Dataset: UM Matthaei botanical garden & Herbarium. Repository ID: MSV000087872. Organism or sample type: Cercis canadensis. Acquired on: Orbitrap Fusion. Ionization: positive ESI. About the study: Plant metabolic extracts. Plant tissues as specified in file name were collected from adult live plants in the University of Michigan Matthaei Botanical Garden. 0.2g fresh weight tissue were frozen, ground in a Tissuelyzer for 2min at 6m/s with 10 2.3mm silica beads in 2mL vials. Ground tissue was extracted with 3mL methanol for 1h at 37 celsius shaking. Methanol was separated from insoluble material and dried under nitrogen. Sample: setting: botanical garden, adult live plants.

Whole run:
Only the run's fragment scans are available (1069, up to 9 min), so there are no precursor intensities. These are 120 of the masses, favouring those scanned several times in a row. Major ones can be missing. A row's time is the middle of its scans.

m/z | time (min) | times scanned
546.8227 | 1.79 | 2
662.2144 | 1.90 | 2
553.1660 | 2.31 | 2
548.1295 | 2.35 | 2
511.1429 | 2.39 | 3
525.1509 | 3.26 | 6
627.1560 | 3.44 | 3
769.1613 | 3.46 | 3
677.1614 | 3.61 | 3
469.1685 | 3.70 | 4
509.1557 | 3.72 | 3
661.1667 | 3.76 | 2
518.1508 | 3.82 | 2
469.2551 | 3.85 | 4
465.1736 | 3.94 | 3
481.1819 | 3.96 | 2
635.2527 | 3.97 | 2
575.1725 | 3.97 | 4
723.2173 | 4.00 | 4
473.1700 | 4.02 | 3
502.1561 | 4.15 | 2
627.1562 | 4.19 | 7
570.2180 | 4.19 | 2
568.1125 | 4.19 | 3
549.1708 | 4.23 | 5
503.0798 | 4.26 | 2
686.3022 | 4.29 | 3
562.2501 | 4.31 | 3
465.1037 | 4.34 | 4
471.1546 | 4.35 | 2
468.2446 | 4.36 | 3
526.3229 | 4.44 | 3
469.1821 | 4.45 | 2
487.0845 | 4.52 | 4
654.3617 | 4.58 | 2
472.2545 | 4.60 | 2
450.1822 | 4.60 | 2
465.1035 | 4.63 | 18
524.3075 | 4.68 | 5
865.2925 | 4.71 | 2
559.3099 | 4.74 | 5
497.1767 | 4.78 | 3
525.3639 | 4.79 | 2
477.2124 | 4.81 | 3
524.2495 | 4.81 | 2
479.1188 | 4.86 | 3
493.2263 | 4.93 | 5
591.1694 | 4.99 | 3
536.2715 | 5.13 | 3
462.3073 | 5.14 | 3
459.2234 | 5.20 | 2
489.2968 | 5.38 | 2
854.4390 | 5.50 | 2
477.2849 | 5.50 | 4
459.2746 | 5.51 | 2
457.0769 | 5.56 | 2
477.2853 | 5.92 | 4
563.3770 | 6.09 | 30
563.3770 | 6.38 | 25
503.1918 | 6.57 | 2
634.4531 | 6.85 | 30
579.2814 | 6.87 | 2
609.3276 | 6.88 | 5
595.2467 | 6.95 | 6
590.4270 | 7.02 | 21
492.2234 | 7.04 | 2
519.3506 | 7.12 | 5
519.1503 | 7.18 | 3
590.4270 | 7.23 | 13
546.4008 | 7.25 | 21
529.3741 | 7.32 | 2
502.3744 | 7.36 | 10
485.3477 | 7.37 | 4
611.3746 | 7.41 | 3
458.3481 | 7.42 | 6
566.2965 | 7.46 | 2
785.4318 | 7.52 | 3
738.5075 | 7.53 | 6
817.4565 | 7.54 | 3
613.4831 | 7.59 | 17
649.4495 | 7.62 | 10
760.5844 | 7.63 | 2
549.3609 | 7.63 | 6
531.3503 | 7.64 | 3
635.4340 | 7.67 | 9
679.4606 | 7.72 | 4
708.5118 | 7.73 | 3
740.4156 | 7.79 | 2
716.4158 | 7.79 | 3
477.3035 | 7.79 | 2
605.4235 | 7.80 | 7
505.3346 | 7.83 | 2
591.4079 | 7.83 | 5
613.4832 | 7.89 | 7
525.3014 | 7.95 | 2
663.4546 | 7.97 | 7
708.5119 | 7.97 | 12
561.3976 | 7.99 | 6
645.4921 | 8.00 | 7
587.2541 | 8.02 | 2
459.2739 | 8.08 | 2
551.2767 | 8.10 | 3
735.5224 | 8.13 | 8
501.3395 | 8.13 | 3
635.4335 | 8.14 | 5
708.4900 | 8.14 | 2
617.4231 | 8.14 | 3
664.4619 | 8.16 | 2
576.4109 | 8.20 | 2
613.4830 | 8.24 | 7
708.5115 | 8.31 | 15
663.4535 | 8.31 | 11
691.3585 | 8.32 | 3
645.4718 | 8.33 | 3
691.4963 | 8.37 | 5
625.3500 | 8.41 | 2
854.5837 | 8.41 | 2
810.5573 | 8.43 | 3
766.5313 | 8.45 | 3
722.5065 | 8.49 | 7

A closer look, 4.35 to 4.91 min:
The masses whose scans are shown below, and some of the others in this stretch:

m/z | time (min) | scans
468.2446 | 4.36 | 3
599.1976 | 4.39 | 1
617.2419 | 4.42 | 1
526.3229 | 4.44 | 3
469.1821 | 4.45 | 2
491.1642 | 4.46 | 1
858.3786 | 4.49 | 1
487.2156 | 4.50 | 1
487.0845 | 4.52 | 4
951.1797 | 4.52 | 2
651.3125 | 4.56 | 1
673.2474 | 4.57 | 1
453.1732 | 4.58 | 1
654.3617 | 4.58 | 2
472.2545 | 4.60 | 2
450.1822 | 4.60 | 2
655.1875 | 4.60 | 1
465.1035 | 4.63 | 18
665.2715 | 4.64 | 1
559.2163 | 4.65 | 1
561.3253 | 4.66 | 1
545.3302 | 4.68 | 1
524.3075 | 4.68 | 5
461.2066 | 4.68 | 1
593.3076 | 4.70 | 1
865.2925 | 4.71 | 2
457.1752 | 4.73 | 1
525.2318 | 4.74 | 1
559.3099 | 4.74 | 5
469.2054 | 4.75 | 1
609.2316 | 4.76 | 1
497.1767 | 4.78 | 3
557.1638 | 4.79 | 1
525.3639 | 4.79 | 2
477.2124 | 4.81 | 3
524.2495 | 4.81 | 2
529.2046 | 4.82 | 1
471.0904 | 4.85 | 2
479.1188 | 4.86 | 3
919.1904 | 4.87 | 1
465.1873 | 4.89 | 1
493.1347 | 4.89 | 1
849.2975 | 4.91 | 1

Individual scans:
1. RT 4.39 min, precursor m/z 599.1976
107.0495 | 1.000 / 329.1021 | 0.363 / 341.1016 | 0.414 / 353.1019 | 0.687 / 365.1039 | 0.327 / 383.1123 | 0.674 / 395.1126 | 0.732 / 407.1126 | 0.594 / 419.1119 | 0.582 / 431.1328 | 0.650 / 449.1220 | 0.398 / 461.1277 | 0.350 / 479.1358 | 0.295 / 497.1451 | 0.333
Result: Likely Phloretin + C-Hex, C-Hex, O=C(CCc1ccc(O)cc1)c1c(O)c(C2OC(CO)C(O)C(O)C2O)c(O)c(C2OC(CO)C(O)C(O)C2O)c1O (C27H34O15, [M+H]+). Confidence 0.75. Likely class: Linear 1,3-diarylpropanoids.
Annotated peaks:
- 107.0495 C7H7O+ hydroxybenzyl
- 329.1021 C18H17O6+
- 341.1016 C19H17O6+
- 419.1119 C24H19O7+
- 431.1328 C22H23O9+
- 449.1220 C25H21O8+
- 461.1277 C19H25O13+
- 479.1358 C26H23O9+
- 497.1451 C26H25O10+
Ranked candidates for C27H34O15 [M+H]+:
- 0.75 Phloretin + C-Hex, C-Hex, O=C(CCc1ccc(O)cc1)c1c(O)c(C2OC(CO)C(O)C(O)C2O)c(O)c(C2OC(CO)C(O)C(O)C2O)c1O
- 0.04 O=C(CCc1cc(C2OC(CO)C(O)C(O)C2O)c(O)c(C2OC(CO)C(O)C(O)C2O)c1)c1c(O)cc(O)cc1O
- 0.21 none of these

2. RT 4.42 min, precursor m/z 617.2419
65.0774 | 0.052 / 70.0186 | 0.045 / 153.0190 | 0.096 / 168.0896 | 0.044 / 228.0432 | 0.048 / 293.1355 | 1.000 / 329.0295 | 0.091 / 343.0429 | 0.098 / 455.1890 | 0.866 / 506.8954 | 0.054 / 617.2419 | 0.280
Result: Neutral losses: C6H10O5 to 455.1890, C12H20O10 to 293.1355. No confident formula. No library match.

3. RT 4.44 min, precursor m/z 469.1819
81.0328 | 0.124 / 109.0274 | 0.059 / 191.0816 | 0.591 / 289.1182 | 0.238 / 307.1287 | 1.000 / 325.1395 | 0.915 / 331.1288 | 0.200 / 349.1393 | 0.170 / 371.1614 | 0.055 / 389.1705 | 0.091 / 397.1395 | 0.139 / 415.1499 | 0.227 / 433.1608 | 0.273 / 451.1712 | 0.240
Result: Tentative composition C21H29N2O10+. Confidence 0.85.
Annotated peaks:
- 81.0328 C5H5O+
- 191.0816 C10H11N2O2+
- 289.1182 C15H17N2O4+
- 307.1287 C15H19N2O5+
- 325.1395 C15H21N2O6+
- 331.1288 C17H19N2O5+
- 349.1393 C17H21N2O6+
- 371.1614 C20H23N2O5+
- 389.1705 C20H25N2O6+ loss of CH4O4
- 397.1395 C21H21N2O6+
- 415.1499 C21H23N2O7+ loss of 3 H2O
- 433.1608 C21H25N2O8+ loss of 2 H2O
- 451.1712 C21H27N2O9+ loss of H2O

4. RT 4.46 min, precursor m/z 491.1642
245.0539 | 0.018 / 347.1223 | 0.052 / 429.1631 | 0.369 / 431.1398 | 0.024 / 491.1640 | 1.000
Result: Tentative composition C21H28N2NaO10+. Another ion of the same compound would help confirm this. Confidence 0.83.
Annotated peaks:
- 245.0539 C10H10N2NaO4+
- 347.1223 C15H20N2NaO6+
- 429.1631 C20H26N2NaO7+ loss of CH2O3
- 491.1640 C21H28N2NaO10+ (precursor)

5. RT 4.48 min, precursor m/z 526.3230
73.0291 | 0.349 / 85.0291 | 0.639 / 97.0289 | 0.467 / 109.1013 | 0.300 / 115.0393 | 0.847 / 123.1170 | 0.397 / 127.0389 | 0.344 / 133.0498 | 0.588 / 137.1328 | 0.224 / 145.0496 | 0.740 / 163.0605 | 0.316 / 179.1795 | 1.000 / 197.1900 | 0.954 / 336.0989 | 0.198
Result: [M+NH4]+ of C24H44O11; a weak lead is CC(O)CCC1C(C)CC(OC2OC(COC3OCC(O)(CO)C3O)C(O)C(O)C2O)CC1(C)C or something close to it. Confidence 0.51.
Annotated peaks:
- 73.0291 C3H5O2+
- 85.0291 C4H5O2+
- 97.0289 C5H5O2+
- 109.1013 C8H13+
- 115.0393 C5H7O3+
- 123.1170 C9H15+
- 127.0389 C6H7O3+
- 133.0498 C5H9O4+
- 137.1328 C10H17+
- 145.0496 C6H9O4+
- 163.0605 C6H11O5+
- 179.1795 C13H23+
- 197.1900 C13H25O+

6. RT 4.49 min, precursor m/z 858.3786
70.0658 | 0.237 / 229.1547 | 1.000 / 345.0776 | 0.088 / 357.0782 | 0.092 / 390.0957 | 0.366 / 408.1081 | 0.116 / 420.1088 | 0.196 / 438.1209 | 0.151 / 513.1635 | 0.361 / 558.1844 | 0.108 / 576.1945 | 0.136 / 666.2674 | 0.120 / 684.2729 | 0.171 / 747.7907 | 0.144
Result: Tentative composition C41H56N5O15+. Another ion of the same compound would help confirm this. Confidence 0.53.
Annotated peaks:
- 70.0658 C4H8N+
- 229.1547 C11H21N2O3+
- 666.2674 C34H40N3O11+
- 684.2729 C29H42N5O14+

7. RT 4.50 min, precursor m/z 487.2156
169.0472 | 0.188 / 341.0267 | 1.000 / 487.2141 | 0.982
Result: Tentative composition C21H36NaO11+. Another ion of the same compound would help confirm this.

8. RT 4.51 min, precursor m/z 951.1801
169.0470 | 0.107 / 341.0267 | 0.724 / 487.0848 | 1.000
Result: Ion formula C42H40NaO24+; adduct and structure open. Confidence 0.95. Likely class: Flavonoids.
Annotated peaks:
- 169.0470 C6H10NaO4+
- 341.0267 C15H10NaO8+

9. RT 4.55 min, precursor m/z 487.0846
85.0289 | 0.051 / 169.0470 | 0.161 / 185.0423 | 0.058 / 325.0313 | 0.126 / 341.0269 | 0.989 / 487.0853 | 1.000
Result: Likely Myricitrin, CC1OC(Oc2c(-c3cc(O)c(O)c(O)c3)oc3cc(O)cc(O)c3c2=O)C(O)C(O)C1O or a close isomer (C21H20O12, [M+Na]+). Confidence 0.81. Likely class: Flavonoids.
Annotated peaks:
- 85.0289 C4H5O2+
- 169.0470 C6H10NaO4+
- 185.0423 C6H10NaO5+
- 325.0313 C15H10NaO7+
- 341.0269 C15H10NaO8+
- 487.0853 C21H20NaO12+ (precursor)

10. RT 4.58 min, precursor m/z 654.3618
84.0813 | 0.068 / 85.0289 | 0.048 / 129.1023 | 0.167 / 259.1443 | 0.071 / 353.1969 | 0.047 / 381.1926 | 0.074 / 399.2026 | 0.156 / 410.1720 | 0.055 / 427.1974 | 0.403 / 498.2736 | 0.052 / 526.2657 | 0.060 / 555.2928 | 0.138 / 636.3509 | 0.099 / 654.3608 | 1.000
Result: Level 4: C39H45F2N5O2 | [M+H]+.
Annotated peaks:
- 84.0813 C5H10N+
- 85.0289 C4H5O2+
- 129.1023 C6H13N2O+
- 259.1443 C15H19N2O2+
- 353.1969 C20H25N4O2+
- 381.1926 C24H25F2NO+•
- 399.2026 C24H27F2NO2+•
- 410.1720 C28H22F2N+
- 427.1974 C28H25F2N2+
- 498.2736 C32H34F2N3+
- 636.3509 C39H44F2N5O+ loss of H2O
- 654.3608 C39H46F2N5O2+ (precursor)

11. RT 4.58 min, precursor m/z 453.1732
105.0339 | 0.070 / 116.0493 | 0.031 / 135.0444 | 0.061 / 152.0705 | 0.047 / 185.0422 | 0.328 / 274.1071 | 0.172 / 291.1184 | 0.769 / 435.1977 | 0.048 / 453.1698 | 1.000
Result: No confident formula. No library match.

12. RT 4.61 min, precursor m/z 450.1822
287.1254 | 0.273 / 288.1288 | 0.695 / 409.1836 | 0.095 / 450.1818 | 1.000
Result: Tentative composition C21H30NaO9+. The selected precursor is its M+1 isotope peak.

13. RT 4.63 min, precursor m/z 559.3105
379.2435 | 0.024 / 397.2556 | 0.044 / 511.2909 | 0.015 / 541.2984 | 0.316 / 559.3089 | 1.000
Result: Tentative composition C26H48NaO11+. This scan alone may not settle the call. Confidence 0.77.
Annotated peaks:
- 397.2556 C20H38NaO6+
- 511.2909 C25H44NaO9+ loss of CH4O2
- 541.2984 C26H46NaO10+ loss of H2O
- 559.3089 C26H48NaO11+ (precursor)

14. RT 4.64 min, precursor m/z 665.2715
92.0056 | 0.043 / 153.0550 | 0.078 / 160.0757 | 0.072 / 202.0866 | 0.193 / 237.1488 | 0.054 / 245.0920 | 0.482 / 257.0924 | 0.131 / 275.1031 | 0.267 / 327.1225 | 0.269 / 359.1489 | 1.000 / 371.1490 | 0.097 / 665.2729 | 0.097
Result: Low-mass fragments fit 153.0550 C8H9O3+. Formula candidates: C35H41N2O11+ 0.10. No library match.

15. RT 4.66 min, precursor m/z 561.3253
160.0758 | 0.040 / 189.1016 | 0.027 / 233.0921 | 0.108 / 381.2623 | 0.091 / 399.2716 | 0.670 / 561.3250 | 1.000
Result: Ion C26H50NaO11+, likely [M+Na]+ of C26H50O11; structure open. Confidence 0.97.
Annotated peaks:
- 381.2623 C20H38NaO5+
- 399.2716 C20H40NaO6+
- 561.3250 C26H50NaO11+ (precursor)

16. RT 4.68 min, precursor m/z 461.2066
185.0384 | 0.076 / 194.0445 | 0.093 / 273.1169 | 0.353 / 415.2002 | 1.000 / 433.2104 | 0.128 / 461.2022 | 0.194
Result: Formula candidates: C19H33N4O7S+ 0.16. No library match.

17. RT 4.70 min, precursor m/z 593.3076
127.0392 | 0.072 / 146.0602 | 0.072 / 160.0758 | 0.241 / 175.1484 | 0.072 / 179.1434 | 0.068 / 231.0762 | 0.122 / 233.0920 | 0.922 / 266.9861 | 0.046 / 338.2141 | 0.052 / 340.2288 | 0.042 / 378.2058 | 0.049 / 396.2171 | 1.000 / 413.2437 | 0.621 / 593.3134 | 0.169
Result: Tentative composition C30H45N2O10+. Confidence 0.70.
Annotated peaks:
- 127.0392 C6H7O3+
- 146.0602 C9H8NO+
- 160.0758 C10H10NO+
- 175.1484 C13H19+
- 179.1434 C12H19O+
- 231.0762 C12H11N2O3+
- 233.0920 C12H13N2O3+
- 340.2288 C22H30NO2+
- 396.2171 C24H30NO4+
- 413.2437 C24H33N2O4+
- 593.3134 C30H45N2O10+ (precursor)

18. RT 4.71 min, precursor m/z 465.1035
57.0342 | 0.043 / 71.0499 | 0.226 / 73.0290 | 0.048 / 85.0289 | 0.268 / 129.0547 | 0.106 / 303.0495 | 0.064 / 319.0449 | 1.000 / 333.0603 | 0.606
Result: Tentative: Myricitrin (C21H20O12, [M+H]+), CC1OC(Oc2c(-c3cc(O)c(O)c(O)c3)oc3cc(O)cc(O)c3c2=O)C(O)C(O)C1O, or a close isomer. Belongs to Phenylpropanoids and polyketides > Flavonoids.
Annotated peaks:
- 57.0342 C3H5O+
- 71.0499 C4H7O+
- 85.0289 C4H5O2+
- 129.0547 C6H9O3+
- 303.0495 C15H11O7+
- 319.0449 C15H11O8+

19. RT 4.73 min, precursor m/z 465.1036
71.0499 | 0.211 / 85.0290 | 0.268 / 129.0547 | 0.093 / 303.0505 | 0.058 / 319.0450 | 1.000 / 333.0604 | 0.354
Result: [M+H]+, C21H20O12, CC1OC(Oc2c(-c3cc(O)c(O)c(O)c3)oc3cc(O)cc(O)c3c2=O)C(O)C(O)C1O, Myricitrin [level 2] A positional isomer or stereoisomer could give the same spectrum. Belongs to Flavonoids.
Annotated peaks:
- 71.0499 C4H7O+
- 85.0290 C4H5O2+
- 129.0547 C6H9O3+
- 319.0450 C15H11O8+

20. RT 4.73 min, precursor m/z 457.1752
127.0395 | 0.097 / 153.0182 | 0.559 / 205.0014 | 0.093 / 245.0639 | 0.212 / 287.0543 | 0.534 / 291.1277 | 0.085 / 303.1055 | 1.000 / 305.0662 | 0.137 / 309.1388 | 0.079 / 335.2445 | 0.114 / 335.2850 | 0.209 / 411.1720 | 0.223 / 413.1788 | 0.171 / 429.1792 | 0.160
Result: Neutral losses: CH2O2 to 411.1720. Low-mass fragments fit 127.0395 C6H7O3+. No confident formula. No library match.

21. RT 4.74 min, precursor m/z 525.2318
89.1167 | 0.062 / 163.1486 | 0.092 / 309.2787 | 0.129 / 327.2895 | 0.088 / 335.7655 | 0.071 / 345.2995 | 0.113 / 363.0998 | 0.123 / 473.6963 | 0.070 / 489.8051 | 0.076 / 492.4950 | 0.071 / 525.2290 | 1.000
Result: Ion formula C24H38NaO11+; adduct and structure open. This scan alone may not settle the call.

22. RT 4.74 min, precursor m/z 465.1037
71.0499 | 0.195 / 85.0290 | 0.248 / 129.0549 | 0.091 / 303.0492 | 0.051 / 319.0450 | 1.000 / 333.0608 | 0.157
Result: Level 2: Myricitrin | C21H20O12 | [M+H]+ | c1(OC2OC(C)C(O)C(O)C2O)c(-c2cc(O)c(O)c(O)c2)oc2cc(O)cc(O)c2c1=O Stereochemistry is not determined. (Phenylpropanoids and polyketides / Flavonoids).
Annotated peaks:
- 71.0499 C4H7O+
- 85.0290 C4H5O2+
- 129.0549 C6H9O3+
- 303.0492 C15H11O7+
- 319.0450 C15H11O8+

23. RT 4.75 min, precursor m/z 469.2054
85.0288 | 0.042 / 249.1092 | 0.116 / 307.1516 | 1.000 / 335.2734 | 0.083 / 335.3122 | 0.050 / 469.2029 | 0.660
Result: Ion C21H34NaO10+, likely [M+Na]+ of C21H34O10; structure open. This scan alone may not settle the call. Confidence 0.88.
Annotated peaks:
- 85.0288 C4H5O2+
- 249.1092 C12H18NaO4+
- 307.1516 C15H24NaO5+
- 469.2029 C21H34NaO10+ (precursor)

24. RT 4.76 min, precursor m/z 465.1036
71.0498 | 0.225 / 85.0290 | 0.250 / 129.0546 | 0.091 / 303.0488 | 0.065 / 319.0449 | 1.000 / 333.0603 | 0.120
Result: Myricitrin, C21H20O12, [M+H]+, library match (level 2). SMILES CC1OC(Oc2c(-c3cc(O)c(O)c(O)c3)oc3cc(O)cc(O)c3c2=O)C(O)C(O)C1O Isomers are not excluded. Class: Flavonoids.
Annotated peaks:
- 71.0498 C4H7O+
- 85.0290 C4H5O2+
- 129.0546 C6H9O3+
- 319.0449 C15H11O8+

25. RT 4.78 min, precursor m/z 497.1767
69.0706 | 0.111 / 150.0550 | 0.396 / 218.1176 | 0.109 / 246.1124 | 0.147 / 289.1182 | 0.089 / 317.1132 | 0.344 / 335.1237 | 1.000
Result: Ion C22H29N2O11+, likely [M+H]+ of C22H28N2O11; structure open. Confidence 0.72.
Annotated peaks:
- 69.0706 C5H9+
- 150.0550 C8H8NO2+
- 218.1176 C13H16NO2+
- 246.1124 C14H16NO3+
- 289.1182 C15H17N2O4+
- 317.1132 C16H17N2O5+
- 335.1237 C16H19N2O6+

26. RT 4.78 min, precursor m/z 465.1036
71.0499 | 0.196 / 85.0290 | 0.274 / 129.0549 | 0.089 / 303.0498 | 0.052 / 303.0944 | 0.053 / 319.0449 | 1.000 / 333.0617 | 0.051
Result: Level 2: Myricitrin | C21H20O12 | [M+H]+ | CC1OC(Oc2c(-c3cc(O)c(O)c(O)c3)oc3cc(O)cc(O)c3c2=O)C(O)C(O)C1O Stereochemistry is not determined. Belongs to Phenylpropanoids and polyketides / Flavonoids.
Annotated peaks:
- 71.0499 C4H7O+
- 85.0290 C4H5O2+
- 129.0549 C6H9O3+
- 319.0449 C15H11O8+

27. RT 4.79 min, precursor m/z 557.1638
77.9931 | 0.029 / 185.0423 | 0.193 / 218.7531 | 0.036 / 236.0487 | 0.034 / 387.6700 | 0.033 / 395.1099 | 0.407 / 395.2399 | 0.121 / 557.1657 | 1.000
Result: Tentative composition C26H30NaO12+. Confidence 0.82.
Annotated peaks:
- 185.0423 C6H10NaO5+
- 395.1099 C20H20NaO7+
- 557.1657 C26H30NaO12+ (precursor)
Ranked candidates for C26H30O12 [M+Na]+:
- 0.11 COc1cc(CC2C(=O)OCC2C(=O)c2ccc(OC3OC(CO)C(O)C(O)C3O)c(OC)c2)ccc1O
- 0.89 none of these

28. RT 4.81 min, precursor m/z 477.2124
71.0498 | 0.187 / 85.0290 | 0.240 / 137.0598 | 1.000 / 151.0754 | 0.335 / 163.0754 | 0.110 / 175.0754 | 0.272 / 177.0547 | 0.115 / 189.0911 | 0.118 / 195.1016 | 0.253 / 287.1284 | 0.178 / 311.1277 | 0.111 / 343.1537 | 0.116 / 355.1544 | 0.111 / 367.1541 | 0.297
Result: Ion C25H33O9+, likely [M+H]+ of C25H32O9; structure open. Confidence 0.85.
Annotated peaks:
- 71.0498 C4H7O+
- 85.0290 C4H5O2+
- 137.0598 C8H9O2+
- 151.0754 C9H11O2+
- 163.0754 C10H11O2+
- 175.0754 C11H11O2+
- 177.0547 C10H9O3+
- 189.0911 C12H13O2+
- 195.1016 C11H15O3+
- 287.1284 C17H19O4+
- 311.1277 C19H19O4+
- 343.1537 C20H23O5+
- 355.1544 C21H23O5+
- 367.1541 C22H23O5+

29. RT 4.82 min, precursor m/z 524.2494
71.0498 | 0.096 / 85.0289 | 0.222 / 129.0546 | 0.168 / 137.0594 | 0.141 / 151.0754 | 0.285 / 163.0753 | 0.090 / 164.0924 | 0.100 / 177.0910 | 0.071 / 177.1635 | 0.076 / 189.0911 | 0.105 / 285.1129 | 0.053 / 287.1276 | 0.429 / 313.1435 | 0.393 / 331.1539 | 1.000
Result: Tentative: Icariside E4 (C26H34O10, [M+NH4]+), OCC1c2cc(CCCO)cc(OC)c2OC1c1ccc(OC2OC(C)C(O)C(O)C2O)c(OC)c1, or a close isomer. Belongs to Phenylpropanoids and polyketides > 2-arylbenzofuran flavonoids.
Annotated peaks:
- 71.0498 C4H7O+
- 85.0289 C4H5O2+
- 129.0546 C6H9O3+
- 137.0594 C8H9O2+
- 151.0754 C9H11O2+
- 163.0753 C10H11O2+
- 164.0924 C6H14NO4+
- 177.0910 C11H13O2+
- 287.1276 C17H19O4+
- 313.1435 C19H21O4+
- 331.1539 C19H23O5+

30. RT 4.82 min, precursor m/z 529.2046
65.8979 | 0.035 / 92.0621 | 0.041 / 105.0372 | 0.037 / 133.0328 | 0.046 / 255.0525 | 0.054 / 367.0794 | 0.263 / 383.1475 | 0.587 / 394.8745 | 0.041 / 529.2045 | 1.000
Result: Appears at about the same time as scan 29, and together they fit one molecule, C26H34O10, as [M+NH4]+ there and [M+Na]+ here. That would make the ion C26H34NaO10+.
Annotated peaks:
- 367.0794 C18H16NaO7+
- 383.1475 C20H24NaO6+
- 529.2045 C26H34NaO10+ (precursor)

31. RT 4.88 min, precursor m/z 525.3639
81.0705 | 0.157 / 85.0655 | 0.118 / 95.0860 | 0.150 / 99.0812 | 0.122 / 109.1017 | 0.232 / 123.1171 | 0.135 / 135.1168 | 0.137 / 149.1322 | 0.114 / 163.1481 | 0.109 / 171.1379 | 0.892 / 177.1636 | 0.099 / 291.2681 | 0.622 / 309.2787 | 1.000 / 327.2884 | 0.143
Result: Ion C26H53O10+, likely [M+H]+ of C26H52O10; structure open. This scan alone may not settle the call. Confidence 0.71.
Annotated peaks:
- 81.0705 C6H9+
- 85.0655 C5H9O+
- 95.0860 C7H11+
- 99.0812 C6H11O+
- 109.1017 C8H13+
- 123.1171 C9H15+
- 135.1168 C10H15+
- 149.1322 C11H17+
- 163.1481 C12H19+
- 171.1379 C10H19O2+
- 177.1636 C13H21+
- 327.2884 C20H39O3+

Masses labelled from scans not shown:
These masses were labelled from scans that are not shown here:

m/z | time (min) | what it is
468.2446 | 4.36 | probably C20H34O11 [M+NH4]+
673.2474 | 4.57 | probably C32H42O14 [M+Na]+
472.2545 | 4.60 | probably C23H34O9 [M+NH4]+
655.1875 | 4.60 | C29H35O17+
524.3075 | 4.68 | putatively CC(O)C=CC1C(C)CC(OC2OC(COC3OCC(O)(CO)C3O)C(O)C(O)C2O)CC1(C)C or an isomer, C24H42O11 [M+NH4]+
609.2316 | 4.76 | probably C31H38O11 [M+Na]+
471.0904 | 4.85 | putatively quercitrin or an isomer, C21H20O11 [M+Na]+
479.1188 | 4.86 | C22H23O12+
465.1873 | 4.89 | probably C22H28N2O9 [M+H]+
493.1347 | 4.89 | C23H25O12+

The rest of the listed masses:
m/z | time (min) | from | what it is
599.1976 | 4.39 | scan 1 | likely Phloretin + C-Hex, C-Hex, C27H34O15 [M+H]+
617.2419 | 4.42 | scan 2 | unassigned
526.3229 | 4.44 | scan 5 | tentatively CC(O)CCC1C(C)CC(OC2OC(COC3OCC(O)(CO)C3O)C(O)C(O)C2O)CC1(C)C or an isomer, C24H44O11 [M+NH4]+
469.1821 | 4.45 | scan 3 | tentatively C21H29N2O10+
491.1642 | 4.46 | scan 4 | tentatively C21H28N2NaO10+
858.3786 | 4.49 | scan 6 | tentatively C41H56N5O15+
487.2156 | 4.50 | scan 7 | tentatively C21H36NaO11+
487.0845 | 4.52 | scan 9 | likely Myricitrin or an isomer, C21H20O12 [M+Na]+
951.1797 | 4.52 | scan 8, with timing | probably [2M+Na]+ of the molecule that gives 487.0845 (likely Myricitrin or an isomer)
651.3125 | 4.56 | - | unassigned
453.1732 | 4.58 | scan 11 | unassigned
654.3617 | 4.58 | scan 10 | probably C39H45F2N5O2 [M+H]+
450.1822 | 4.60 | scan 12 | perhaps an isotope peak of C21H30NaO9+
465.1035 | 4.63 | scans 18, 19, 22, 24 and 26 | putatively Myricitrin or an isomer, C21H20O12 [M+H]+
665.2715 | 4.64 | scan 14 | unassigned
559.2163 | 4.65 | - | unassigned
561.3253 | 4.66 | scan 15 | probably C26H50O11 [M+Na]+
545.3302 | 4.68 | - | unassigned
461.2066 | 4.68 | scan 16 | unassigned
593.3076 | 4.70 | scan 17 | tentatively C30H45N2O10+
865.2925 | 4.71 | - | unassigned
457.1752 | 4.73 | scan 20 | unassigned
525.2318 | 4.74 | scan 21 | probably C24H38NaO11+
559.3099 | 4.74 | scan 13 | tentatively C26H48NaO11+
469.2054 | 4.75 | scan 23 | probably C21H34O10 [M+Na]+
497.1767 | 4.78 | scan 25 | probably C22H28N2O11 [M+H]+
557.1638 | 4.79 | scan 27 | tentatively C26H30NaO12+
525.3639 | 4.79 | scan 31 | probably C26H52O10 [M+H]+
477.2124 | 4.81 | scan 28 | probably C25H32O9 [M+H]+
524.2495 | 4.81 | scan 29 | tentatively Icariside E4 or an isomer, C26H34O10 [M+NH4]+
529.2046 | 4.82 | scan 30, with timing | probably [M+Na]+ of the molecule that gives 524.2495 (tentatively Icariside E4 or an isomer)
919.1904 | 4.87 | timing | probably [2M+Na]+ of the molecule that gives 471.0904 (putatively quercitrin or an isomer)
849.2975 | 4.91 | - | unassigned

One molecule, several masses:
- At 4.52 min, 2 masses probably come from one molecule, likely Myricitrin or an isomer (C21H20O12): 487.0845 [M+Na]+ and 951.1797 [2M+Na]+.
- At 4.81 min, 2 masses probably come from one molecule, tentatively Icariside E4 or an isomer (C26H34O10): 524.2495 [M+NH4]+ and 529.2046 [M+Na]+.
- At 4.85 min, 2 masses probably come from one molecule, putatively quercitrin or an isomer (C21H20O11): 471.0904 [M+Na]+ and 919.1904 [2M+Na]+.